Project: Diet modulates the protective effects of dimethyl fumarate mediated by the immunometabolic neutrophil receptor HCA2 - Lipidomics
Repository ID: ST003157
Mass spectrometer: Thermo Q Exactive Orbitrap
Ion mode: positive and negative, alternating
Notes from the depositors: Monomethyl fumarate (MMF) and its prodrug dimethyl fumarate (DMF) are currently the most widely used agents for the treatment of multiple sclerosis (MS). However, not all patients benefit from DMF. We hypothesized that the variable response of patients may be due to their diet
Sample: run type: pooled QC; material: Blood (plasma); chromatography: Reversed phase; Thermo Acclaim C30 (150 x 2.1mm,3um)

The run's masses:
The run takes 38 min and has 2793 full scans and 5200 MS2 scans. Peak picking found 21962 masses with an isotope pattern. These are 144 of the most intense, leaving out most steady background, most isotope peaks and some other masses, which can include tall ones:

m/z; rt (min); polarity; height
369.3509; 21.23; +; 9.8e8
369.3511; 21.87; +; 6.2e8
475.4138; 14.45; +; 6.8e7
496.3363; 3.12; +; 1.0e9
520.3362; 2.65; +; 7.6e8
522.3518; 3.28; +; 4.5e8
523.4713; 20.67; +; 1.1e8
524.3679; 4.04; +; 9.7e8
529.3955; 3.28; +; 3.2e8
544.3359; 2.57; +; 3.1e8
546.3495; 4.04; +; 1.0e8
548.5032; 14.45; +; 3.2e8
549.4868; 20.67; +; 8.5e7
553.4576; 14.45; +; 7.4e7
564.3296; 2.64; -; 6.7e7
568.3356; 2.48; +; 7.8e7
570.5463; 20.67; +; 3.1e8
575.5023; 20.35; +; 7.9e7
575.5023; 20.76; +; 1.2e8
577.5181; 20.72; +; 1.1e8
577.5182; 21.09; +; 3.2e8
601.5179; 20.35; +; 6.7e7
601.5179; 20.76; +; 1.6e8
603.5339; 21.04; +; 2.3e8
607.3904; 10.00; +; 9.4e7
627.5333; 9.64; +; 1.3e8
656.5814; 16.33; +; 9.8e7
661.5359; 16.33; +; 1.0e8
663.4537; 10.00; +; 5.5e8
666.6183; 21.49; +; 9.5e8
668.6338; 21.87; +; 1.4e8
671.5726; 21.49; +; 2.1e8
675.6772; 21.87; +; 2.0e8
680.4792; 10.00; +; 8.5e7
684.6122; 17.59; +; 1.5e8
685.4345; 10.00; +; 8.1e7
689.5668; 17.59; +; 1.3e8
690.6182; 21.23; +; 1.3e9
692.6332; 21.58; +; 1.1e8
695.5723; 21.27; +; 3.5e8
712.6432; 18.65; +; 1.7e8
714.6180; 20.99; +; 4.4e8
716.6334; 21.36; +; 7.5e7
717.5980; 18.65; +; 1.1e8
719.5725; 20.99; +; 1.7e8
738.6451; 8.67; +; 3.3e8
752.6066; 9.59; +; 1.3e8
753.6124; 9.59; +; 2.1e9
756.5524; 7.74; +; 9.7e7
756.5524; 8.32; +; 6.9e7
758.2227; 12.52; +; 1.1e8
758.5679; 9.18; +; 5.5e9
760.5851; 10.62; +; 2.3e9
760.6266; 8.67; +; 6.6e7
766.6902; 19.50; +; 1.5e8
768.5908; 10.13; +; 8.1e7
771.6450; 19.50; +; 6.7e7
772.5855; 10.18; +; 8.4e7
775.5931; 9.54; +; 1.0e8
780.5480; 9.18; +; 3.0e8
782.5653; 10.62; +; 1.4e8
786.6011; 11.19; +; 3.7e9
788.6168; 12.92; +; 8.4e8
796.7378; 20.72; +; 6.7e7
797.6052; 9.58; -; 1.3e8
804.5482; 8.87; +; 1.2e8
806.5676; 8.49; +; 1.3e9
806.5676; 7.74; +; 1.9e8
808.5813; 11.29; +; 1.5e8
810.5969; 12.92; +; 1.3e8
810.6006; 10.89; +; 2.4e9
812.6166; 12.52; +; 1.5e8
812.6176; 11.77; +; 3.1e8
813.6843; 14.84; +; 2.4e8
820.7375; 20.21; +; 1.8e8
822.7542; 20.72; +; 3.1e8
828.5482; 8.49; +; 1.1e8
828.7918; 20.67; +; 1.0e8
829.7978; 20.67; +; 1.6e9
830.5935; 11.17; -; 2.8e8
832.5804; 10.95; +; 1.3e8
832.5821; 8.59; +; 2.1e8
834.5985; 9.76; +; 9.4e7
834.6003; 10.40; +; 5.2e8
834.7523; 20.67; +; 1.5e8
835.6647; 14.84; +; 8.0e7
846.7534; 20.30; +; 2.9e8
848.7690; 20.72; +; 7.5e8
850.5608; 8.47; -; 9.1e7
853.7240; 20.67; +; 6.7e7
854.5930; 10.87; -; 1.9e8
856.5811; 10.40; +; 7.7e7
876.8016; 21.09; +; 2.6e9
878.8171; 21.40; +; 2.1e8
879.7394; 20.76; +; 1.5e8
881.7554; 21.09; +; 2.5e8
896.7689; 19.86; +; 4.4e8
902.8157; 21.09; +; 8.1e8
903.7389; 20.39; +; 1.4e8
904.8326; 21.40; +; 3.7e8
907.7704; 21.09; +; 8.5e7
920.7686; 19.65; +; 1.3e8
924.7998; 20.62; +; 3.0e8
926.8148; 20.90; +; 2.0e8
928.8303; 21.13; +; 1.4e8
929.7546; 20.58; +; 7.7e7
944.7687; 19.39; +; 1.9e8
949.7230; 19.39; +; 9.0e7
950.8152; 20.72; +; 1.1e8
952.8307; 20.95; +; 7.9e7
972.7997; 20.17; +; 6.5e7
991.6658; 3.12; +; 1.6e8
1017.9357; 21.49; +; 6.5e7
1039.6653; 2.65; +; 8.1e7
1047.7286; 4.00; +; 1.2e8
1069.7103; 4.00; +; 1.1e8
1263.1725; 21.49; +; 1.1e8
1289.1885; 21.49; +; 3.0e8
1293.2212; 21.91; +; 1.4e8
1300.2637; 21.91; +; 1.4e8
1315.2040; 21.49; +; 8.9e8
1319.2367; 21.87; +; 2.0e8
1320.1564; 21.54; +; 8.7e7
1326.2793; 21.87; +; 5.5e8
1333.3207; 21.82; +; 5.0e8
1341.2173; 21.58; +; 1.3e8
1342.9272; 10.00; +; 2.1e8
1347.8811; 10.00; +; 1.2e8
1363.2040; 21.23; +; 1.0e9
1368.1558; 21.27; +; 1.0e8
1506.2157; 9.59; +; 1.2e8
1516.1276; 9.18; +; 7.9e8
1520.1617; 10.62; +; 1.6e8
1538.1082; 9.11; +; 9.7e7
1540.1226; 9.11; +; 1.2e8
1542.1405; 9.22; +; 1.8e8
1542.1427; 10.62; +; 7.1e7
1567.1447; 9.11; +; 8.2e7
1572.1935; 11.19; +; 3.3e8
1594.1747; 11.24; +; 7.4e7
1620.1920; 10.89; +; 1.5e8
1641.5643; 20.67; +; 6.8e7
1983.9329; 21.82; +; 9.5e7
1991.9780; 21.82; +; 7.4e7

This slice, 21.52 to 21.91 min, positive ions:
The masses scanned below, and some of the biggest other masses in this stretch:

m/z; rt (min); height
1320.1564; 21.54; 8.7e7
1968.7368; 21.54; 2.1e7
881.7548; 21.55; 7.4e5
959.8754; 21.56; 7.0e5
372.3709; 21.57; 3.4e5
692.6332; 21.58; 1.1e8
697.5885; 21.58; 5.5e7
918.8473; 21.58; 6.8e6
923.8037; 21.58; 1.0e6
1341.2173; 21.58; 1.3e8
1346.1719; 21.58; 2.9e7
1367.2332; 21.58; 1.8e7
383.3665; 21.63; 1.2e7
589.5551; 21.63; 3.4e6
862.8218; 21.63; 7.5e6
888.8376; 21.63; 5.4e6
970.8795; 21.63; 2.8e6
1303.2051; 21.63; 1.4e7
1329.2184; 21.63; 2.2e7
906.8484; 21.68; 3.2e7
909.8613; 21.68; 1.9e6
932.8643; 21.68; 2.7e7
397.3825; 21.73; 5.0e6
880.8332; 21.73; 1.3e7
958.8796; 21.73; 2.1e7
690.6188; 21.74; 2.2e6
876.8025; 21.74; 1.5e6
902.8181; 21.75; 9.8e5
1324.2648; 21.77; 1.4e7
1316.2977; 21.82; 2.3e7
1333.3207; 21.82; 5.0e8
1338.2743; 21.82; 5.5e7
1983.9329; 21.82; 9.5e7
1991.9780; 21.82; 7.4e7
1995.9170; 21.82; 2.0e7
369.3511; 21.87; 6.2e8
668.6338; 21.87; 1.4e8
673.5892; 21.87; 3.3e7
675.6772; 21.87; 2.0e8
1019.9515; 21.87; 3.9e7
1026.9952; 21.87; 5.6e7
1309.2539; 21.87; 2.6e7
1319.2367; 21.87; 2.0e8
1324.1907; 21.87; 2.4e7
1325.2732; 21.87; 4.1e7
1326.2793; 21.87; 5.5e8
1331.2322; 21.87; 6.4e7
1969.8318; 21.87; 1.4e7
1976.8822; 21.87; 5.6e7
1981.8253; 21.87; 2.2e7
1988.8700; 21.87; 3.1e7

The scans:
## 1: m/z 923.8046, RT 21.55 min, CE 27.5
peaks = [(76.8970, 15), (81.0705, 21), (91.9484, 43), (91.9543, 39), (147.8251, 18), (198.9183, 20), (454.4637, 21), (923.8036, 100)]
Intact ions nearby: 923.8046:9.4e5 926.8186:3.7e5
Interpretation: Ion formula probably C58H108NaO6+. Another ion of the same compound would help confirm this. Much of the strong signal is not assigned to this ion.

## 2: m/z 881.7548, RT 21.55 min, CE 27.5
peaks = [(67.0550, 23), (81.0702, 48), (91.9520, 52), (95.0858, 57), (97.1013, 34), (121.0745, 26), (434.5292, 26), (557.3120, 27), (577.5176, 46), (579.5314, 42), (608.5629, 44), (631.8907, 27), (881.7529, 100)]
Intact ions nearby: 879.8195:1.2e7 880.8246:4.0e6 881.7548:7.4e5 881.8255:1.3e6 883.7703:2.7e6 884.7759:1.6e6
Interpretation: Ion formula probably C55H102NaO6+. The spectrum may be mixed.
Assigned peaks:
m/z 881.7529 C55H102NaO6+ (precursor)
m/z 579.5314 C35H72NaO4+
m/z 97.1013 C7H13+
m/z 95.0858 C7H11+
m/z 81.0702 C6H9+
m/z 67.0550 C5H7+

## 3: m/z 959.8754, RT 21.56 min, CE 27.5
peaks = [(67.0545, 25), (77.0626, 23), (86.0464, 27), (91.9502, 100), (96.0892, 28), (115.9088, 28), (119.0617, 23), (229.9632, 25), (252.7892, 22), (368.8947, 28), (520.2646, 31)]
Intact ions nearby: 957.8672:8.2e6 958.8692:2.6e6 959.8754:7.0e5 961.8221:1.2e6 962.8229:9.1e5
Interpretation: Ion formula probably C60H115N2O6+. Another ion of the same compound would help confirm this. Much of the strong signal is not assigned to this ion.

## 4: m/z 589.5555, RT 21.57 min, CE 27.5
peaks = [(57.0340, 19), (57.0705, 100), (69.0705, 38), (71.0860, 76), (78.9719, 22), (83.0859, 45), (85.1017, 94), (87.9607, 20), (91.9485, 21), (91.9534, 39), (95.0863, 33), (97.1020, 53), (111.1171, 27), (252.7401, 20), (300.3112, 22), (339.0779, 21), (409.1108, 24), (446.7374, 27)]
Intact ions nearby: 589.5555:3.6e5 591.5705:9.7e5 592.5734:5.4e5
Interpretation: Ion formula probably C39H73O3+.
Assigned peaks:
m/z 111.1171 C8H15+
m/z 97.1020 C7H13+
m/z 95.0863 C7H11+
m/z 85.1017 C6H13+
m/z 83.0859 C6H11+
m/z 71.0860 C5H11+
m/z 69.0705 C5H9+
m/z 57.0705 C4H9+
m/z 57.0340 C3H5O+

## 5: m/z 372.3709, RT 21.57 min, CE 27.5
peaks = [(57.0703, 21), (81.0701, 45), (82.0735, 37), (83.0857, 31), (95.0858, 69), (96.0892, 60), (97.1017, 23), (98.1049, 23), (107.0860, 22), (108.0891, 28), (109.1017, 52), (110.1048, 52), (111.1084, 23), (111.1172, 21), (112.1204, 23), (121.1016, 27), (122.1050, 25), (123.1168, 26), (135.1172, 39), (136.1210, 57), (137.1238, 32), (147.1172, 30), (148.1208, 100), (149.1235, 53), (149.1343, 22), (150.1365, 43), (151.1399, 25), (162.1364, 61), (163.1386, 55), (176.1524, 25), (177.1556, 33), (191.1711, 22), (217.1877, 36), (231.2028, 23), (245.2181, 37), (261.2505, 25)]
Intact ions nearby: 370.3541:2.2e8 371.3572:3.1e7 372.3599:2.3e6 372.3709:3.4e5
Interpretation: Not annotated. The spectrum may be mixed.

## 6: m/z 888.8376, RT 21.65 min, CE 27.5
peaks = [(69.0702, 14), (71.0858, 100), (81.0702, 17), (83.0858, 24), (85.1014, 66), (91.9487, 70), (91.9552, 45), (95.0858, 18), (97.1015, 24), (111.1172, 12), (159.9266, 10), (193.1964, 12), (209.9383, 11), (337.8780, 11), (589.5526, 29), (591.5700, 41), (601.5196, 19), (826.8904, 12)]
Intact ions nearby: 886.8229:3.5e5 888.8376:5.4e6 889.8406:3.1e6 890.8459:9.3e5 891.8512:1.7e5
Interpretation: Ion formula probably C57H110NO5+.
Assigned peaks:
m/z 591.5700 C39H75O3+
m/z 193.1964 C14H25+
m/z 111.1172 C8H15+
m/z 97.1015 C7H13+
m/z 95.0858 C7H11+
m/z 85.1014 C6H13+
m/z 83.0858 C6H11+
m/z 81.0702 C6H9+
m/z 71.0858 C5H11+
m/z 69.0702 C5H9+

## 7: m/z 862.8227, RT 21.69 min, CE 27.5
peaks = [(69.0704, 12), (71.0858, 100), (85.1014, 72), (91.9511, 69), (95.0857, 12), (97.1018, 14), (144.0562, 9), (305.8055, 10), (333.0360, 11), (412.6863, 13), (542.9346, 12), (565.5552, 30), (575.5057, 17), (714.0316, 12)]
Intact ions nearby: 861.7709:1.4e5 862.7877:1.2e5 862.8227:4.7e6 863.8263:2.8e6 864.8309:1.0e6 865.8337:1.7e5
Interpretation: Ion formula probably C55H108NO5+.
Assigned peaks:
m/z 565.5552 C37H73O3+
m/z 97.1018 C7H13+
m/z 95.0857 C7H11+
m/z 85.1014 C6H13+
m/z 71.0858 C5H11+
m/z 69.0704 C5H9+

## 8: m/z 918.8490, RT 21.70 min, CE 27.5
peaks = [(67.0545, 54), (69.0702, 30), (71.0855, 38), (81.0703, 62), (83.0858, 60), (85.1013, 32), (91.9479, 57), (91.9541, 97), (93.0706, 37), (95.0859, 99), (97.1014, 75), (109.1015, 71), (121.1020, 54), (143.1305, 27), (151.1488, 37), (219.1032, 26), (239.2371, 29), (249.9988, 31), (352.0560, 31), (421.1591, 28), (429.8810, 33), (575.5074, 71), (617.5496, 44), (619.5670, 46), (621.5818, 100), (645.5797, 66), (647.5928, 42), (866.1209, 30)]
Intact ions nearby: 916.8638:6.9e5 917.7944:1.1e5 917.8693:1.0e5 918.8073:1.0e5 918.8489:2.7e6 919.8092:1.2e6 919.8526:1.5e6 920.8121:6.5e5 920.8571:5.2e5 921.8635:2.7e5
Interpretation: Ion formula C58H112NO6+; adduct and structure open. Class: Glycerolipids.
Assigned peaks:
m/z 645.5797 C42H77O4+
m/z 621.5818 C40H77O4+
m/z 619.5670 C40H75O4+
m/z 617.5496 C40H73O4+
m/z 575.5074 C37H67O4+
m/z 239.2371 C16H31O+
m/z 219.1032 C13H15O3+
m/z 151.1488 C11H19+
m/z 121.1020 C9H13+
m/z 109.1015 C8H13+
m/z 97.1014 C7H13+
m/z 95.0859 C7H11+
m/z 93.0706 C7H9+
m/z 85.1013 C6H13+
m/z 83.0858 C6H11+
m/z 81.0703 C6H9+
m/z 71.0855 C5H11+
m/z 69.0702 C5H9+
m/z 67.0545 C5H7+

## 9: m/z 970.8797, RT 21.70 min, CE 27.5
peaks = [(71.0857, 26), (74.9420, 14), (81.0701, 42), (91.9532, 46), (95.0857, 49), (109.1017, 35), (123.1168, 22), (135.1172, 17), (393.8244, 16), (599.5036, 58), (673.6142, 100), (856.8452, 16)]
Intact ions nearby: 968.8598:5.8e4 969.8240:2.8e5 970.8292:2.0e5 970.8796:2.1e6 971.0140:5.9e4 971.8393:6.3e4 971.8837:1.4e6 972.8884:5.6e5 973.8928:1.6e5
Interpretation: triacylglycerol; TG 59:4; C62H112O6; [M+NH4]+.
Assigned peaks:
m/z 856.8452 C57H110NO3+ loss of C5H6O3
m/z 673.6142 C44H81O4+
m/z 599.5036 C39H67O4+
m/z 135.1172 C10H15+
m/z 123.1168 C9H15+
m/z 109.1017 C8H13+
m/z 95.0857 C7H11+
m/z 81.0701 C6H9+
m/z 71.0857 C5H11+

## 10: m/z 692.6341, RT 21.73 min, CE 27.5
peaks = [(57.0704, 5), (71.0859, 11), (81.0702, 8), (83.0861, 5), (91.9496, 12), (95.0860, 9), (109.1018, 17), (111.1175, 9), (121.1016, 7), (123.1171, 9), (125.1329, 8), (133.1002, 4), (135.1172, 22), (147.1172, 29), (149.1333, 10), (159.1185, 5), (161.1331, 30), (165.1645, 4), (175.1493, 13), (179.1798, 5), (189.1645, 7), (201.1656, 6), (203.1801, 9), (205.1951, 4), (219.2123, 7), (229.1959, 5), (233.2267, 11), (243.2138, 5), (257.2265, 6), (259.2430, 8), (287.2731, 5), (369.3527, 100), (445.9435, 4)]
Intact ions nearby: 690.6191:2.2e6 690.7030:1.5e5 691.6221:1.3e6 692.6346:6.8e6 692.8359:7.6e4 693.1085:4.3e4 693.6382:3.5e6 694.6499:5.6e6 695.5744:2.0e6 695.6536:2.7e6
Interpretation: Fragments are those of a cholesteryl ester. Mass fits CE 20:3, C47H78O2, as [M+NH4]+. Double-bond position and branching are not determined.
Assigned peaks:
m/z 369.3527 C27H45+
m/z 287.2731 C21H35+
m/z 259.2430 C19H31+
m/z 257.2265 C19H29+
m/z 233.2267 C17H29+
m/z 229.1959 C17H25+
m/z 219.2123 C16H27+
m/z 205.1951 C15H25+
m/z 203.1801 C15H23+
m/z 201.1656 C15H21+
m/z 189.1645 C14H21+
m/z 179.1798 C13H23+
m/z 175.1493 C13H19+
m/z 165.1645 C12H21+
m/z 161.1331 C12H17+
m/z 159.1185 C12H15+
m/z 149.1333 C11H17+
m/z 147.1172 C11H15+
m/z 135.1172 C10H15+
m/z 125.1329 C9H17+
m/z 123.1171 C9H15+
m/z 121.1016 C9H13+
m/z 111.1175 C8H15+
m/z 109.1018 C8H13+
m/z 95.0860 C7H11+
m/z 83.0861 C6H11+
m/z 81.0702 C6H9+
m/z 71.0859 C5H11+
m/z 57.0704 C4H9+

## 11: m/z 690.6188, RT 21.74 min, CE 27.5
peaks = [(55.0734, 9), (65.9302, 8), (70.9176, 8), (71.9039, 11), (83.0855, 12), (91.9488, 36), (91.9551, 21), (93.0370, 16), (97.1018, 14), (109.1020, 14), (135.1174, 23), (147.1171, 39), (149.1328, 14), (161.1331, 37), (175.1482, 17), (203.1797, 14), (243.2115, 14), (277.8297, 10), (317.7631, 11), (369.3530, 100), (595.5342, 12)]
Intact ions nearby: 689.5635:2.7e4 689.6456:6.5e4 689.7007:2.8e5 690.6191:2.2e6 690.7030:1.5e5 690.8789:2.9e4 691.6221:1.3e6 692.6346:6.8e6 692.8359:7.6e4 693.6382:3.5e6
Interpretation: Lipid CE 20:4 (C47H76O2, [M+NH4]+); chains and positions are not fixed.
Assigned peaks:
m/z 595.5342 C40H69NO2+•
m/z 369.3530 C27H45+
m/z 243.2115 C18H27+
m/z 203.1797 C15H23+
m/z 175.1482 C13H19+
m/z 161.1331 C12H17+
m/z 149.1328 C11H17+
m/z 147.1171 C11H15+
m/z 135.1174 C10H15+
m/z 109.1020 C8H13+
m/z 97.1018 C7H13+
m/z 83.0855 C6H11+

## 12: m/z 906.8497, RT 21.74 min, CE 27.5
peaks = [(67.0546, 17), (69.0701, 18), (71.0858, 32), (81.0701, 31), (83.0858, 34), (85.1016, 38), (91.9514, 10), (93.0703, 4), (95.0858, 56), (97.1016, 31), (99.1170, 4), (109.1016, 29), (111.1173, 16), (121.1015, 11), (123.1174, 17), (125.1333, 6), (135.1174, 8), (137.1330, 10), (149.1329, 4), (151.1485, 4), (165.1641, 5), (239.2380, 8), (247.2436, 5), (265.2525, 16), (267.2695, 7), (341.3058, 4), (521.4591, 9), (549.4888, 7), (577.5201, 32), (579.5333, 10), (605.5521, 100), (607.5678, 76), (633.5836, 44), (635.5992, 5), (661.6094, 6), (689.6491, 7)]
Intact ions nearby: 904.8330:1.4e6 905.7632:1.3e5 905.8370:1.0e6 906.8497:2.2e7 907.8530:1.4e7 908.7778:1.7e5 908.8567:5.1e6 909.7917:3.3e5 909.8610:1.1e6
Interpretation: triacylglycerol; TG 54:1; C57H108O6; [M+NH4]+. Sum composition; the individual chains are not resolved.
Assigned peaks:
m/z 689.6491 C45H85O4+
m/z 635.5992 C41H79O4+
m/z 633.5836 C41H77O4+
m/z 607.5678 C39H75O4+
m/z 605.5521 C39H73O4+
m/z 579.5333 C37H71O4+
m/z 577.5201 C37H69O4+
m/z 549.4888 C35H65O4+
m/z 521.4591 C33H61O4+
m/z 341.3058 C21H41O3+
m/z 267.2695 C18H35O+
m/z 265.2525 C18H33O+
m/z 247.2436 C18H31+
m/z 239.2380 C16H31O+
m/z 165.1641 C12H21+
m/z 151.1485 C11H19+
m/z 149.1329 C11H17+
m/z 137.1330 C10H17+
m/z 135.1174 C10H15+
m/z 125.1333 C9H17+
m/z 123.1174 C9H15+
m/z 121.1015 C9H13+
m/z 111.1173 C8H15+
m/z 109.1016 C8H13+
m/z 97.1016 C7H13+
m/z 95.0858 C7H11+
m/z 93.0703 C7H9+
m/z 85.1016 C6H13+
m/z 83.0858 C6H11+
m/z 81.0701 C6H9+
m/z 71.0858 C5H11+
m/z 69.0701 C5H9+
m/z 67.0546 C5H7+

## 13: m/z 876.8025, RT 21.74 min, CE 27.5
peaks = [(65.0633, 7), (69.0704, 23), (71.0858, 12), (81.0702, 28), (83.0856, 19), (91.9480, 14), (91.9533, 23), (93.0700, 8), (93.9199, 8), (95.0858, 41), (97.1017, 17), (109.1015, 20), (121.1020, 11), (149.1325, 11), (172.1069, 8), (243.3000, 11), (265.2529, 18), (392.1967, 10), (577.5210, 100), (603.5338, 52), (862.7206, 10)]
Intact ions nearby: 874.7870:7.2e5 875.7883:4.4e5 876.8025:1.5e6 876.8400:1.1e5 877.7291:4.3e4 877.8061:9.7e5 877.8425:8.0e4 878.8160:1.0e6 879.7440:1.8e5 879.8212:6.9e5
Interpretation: Level 3: TG 52:2 | C55H102O6 | [M+NH4]+.
Assigned peaks:
m/z 603.5338 C39H71O4+
m/z 577.5210 C37H69O4+
m/z 265.2529 C18H33O+
m/z 149.1325 C11H17+
m/z 121.1020 C9H13+
m/z 109.1015 C8H13+
m/z 97.1017 C7H13+
m/z 95.0858 C7H11+
m/z 93.0700 C7H9+
m/z 83.0856 C6H11+
m/z 81.0702 C6H9+
m/z 71.0858 C5H11+
m/z 69.0704 C5H9+

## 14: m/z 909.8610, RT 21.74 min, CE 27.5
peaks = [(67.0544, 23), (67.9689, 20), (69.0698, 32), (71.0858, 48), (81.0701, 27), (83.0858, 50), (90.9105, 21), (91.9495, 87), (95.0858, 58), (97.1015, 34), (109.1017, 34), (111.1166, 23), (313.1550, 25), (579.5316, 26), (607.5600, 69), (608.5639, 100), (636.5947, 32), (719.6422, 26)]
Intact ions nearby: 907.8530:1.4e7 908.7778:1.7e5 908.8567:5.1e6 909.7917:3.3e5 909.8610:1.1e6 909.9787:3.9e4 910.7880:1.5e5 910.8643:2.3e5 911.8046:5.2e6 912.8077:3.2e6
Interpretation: Ion formula C56H113N2O6+; adduct and structure open. Another ion of the same compound would help confirm this.
Assigned peaks:
m/z 636.5947 C40H78NO4+
m/z 608.5639 C38H74NO4+
m/z 111.1166 C8H15+
m/z 109.1017 C8H13+
m/z 97.1015 C7H13+
m/z 95.0858 C7H11+
m/z 83.0858 C6H11+
m/z 81.0701 C6H9+
m/z 71.0858 C5H11+
m/z 69.0698 C5H9+
m/z 67.0544 C5H7+

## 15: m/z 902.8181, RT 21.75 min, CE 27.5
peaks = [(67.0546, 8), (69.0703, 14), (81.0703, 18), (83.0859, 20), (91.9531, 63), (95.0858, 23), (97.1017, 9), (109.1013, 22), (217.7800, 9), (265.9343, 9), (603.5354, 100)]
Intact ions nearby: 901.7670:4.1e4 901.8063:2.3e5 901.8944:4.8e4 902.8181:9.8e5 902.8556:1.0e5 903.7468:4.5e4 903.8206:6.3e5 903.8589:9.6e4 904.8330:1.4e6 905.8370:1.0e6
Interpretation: triacylglycerol; TG 54:3; C57H104O6; [M+NH4]+. Only the total of carbons and double bonds is known.
Assigned peaks:
m/z 603.5354 C39H71O4+
m/z 109.1013 C8H13+
m/z 97.1017 C7H13+
m/z 95.0858 C7H11+
m/z 83.0859 C6H11+
m/z 81.0703 C6H9+
m/z 69.0703 C5H9+
m/z 67.0546 C5H7+

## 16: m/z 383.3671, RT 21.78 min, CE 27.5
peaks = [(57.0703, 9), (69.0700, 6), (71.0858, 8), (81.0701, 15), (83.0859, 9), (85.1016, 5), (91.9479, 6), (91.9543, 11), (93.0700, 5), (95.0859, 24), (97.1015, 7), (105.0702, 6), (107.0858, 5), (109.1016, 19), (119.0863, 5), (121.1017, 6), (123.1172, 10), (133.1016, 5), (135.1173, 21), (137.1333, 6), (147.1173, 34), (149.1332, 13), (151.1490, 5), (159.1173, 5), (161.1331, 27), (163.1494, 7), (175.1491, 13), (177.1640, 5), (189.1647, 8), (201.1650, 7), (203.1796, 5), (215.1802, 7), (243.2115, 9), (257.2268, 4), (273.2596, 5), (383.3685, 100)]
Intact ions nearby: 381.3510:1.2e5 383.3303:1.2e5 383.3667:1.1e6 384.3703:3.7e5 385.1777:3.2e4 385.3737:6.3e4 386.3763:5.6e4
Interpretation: Ion formula C28H47+; adduct and structure open.
Ranked candidates:
0.26 Campesterol, CC(C)C(C)CCC(C)C1CCC2C3CC=C4CC(O)CCC4(C)C3CCC12C as [M+H-H2O]+
0.04 6alpha-hydroxycampestanol, CC(C)C(C)CCC(C)C1CCC2C3CC(O)C4CC(O)CCC4(C)C3CCC12C as [M+H-2H2O]+
0.70 something else
Assigned peaks:
m/z 383.3685 C28H47+ (precursor)
m/z 273.2596 C20H33+ loss of C8H14
m/z 257.2268 C19H29+ loss of C9H18
m/z 243.2115 C18H27+ loss of C10H20
m/z 215.1802 C16H23+ loss of C12H24
m/z 203.1796 C15H23+ loss of C13H24
m/z 201.1650 C15H21+ loss of C13H26
m/z 189.1647 C14H21+ loss of C14H26
m/z 177.1640 C13H21+
m/z 175.1491 C13H19+
m/z 163.1494 C12H19+
m/z 161.1331 C12H17+
m/z 159.1173 C12H15+
m/z 151.1490 C11H19+
m/z 149.1332 C11H17+
m/z 147.1173 C11H15+
m/z 137.1333 C10H17+
m/z 135.1173 C10H15+
m/z 133.1016 C10H13+
m/z 123.1172 C9H15+
m/z 121.1017 C9H13+
m/z 119.0863 C9H11+
m/z 109.1016 C8H13+
m/z 107.0858 C8H11+
m/z 105.0702 C8H9+
m/z 97.1015 C7H13+
m/z 95.0859 C7H11+
m/z 93.0700 C7H9+
m/z 85.1016 C6H13+
m/z 83.0859 C6H11+
m/z 81.0701 C6H9+
m/z 71.0858 C5H11+
m/z 69.0700 C5H9+
m/z 57.0703 C4H9+

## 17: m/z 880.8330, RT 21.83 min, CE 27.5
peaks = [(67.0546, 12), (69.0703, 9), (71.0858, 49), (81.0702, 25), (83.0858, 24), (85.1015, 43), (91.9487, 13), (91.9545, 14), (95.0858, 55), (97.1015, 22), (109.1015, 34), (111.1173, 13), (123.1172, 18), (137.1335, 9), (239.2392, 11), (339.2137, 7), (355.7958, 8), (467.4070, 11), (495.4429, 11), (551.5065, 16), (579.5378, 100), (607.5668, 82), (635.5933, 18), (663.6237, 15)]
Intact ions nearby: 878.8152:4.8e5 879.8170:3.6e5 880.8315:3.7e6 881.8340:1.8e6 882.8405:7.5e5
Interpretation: [M+NH4]+ of TG 52:0, C55H106O6 (rule-based lipid annotation). Sum composition; the individual chains are not resolved.
Assigned peaks:
m/z 607.5668 C39H75O4+
m/z 579.5378 C37H71O4+
m/z 551.5065 C35H67O4+
m/z 495.4429 C31H59O4+
m/z 239.2392 C16H31O+
m/z 137.1335 C10H17+
m/z 123.1172 C9H15+
m/z 111.1173 C8H15+
m/z 109.1015 C8H13+
m/z 97.1015 C7H13+
m/z 95.0858 C7H11+
m/z 85.1015 C6H13+
m/z 83.0858 C6H11+
m/z 81.0702 C6H9+
m/z 71.0858 C5H11+
m/z 69.0703 C5H9+
m/z 67.0546 C5H7+

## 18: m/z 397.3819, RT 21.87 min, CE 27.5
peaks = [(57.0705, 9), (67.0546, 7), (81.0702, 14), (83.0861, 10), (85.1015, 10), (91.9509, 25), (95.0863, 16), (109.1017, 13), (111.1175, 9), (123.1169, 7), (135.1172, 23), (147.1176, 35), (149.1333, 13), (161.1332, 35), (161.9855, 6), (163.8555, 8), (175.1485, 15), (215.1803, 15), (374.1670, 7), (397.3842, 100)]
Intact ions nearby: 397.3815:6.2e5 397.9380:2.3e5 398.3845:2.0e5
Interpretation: Ion formula C29H49+; adduct and structure open. Class: Steroids and steroid derivatives.
Assigned peaks:
m/z 397.3842 C29H49+ (precursor)
m/z 215.1803 C16H23+ loss of C13H26
m/z 175.1485 C13H19+
m/z 161.1332 C12H17+
m/z 149.1333 C11H17+
m/z 147.1176 C11H15+
m/z 135.1172 C10H15+
m/z 123.1169 C9H15+
m/z 111.1175 C8H15+
m/z 109.1017 C8H13+
m/z 95.0863 C7H11+
m/z 85.1015 C6H13+
m/z 83.0861 C6H11+
m/z 81.0702 C6H9+
m/z 67.0546 C5H7+
m/z 57.0705 C4H9+

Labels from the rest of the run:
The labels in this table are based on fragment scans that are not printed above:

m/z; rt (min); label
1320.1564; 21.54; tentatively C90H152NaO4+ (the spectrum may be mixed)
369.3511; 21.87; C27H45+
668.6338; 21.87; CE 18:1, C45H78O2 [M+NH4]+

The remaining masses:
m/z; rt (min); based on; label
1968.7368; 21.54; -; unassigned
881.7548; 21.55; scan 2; tentatively C55H102NaO6+ (the spectrum may be mixed)
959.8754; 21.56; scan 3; tentatively C60H115N2O6+ (the spectrum may be mixed)
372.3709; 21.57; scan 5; unassigned
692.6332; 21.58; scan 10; CE 20:3, C47H78O2 [M+NH4]+
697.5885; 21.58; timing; probably [M+Na]+ of the molecule that gives 692.6332 (CE 20:3)
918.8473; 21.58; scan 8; C58H112NO6+
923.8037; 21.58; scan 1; tentatively C58H108NaO6+ (the spectrum may be mixed)
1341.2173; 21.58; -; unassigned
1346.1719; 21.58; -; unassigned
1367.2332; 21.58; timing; probably [2M+NH4]+ of the molecule that gives 692.6332 (CE 20:3)
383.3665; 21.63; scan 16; C28H47+
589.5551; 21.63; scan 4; tentatively C39H73O3+
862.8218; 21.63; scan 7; tentatively C55H108NO5+
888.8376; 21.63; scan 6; tentatively C57H110NO5+
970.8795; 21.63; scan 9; TG 59:4, C62H112O6 [M+NH4]+
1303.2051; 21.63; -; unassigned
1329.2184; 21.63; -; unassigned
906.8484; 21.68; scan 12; TG 54:1, C57H108O6 [M+NH4]+
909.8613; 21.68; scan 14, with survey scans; probably an isotope peak of 906.8484, and not the ion that its scan alone suggests
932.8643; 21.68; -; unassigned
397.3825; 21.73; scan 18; C29H49+
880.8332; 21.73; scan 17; TG 52:0, C55H106O6 [M+NH4]+
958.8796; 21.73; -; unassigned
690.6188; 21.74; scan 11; CE 20:4, C47H76O2 [M+NH4]+
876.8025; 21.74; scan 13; TG 52:2, C55H102O6 [M+NH4]+
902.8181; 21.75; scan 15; TG 54:3, C57H104O6 [M+NH4]+
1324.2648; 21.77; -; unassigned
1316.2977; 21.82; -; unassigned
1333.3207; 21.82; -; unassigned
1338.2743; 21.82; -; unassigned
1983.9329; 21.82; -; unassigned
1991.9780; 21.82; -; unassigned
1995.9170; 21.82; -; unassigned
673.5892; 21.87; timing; probably [M+Na]+ of the molecule that gives 668.6338 (CE 18:1)
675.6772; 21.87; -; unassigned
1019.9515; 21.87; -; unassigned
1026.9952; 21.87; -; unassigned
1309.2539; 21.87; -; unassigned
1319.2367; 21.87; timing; probably [2M+NH4]+ of the molecule that gives 668.6338 (CE 18:1)
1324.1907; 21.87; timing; probably [2M+Na]+ of the molecule that gives 668.6338 (CE 18:1)
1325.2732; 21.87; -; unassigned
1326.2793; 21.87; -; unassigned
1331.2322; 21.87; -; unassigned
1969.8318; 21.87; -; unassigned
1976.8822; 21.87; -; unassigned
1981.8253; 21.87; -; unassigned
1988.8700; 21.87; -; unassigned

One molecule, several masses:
- At 21.58 min, 3 masses probably come from one molecule, CE 20:3 (C47H78O2): 692.6332 [M+NH4]+, 697.5885 [M+Na]+ and 1367.2332 [2M+NH4]+.
- At 21.87 min, 4 masses probably come from one molecule, CE 18:1 (C45H78O2): 668.6338 [M+NH4]+, 673.5892 [M+Na]+, 1324.1907 [2M+Na]+ and 1319.2367 [2M+NH4]+.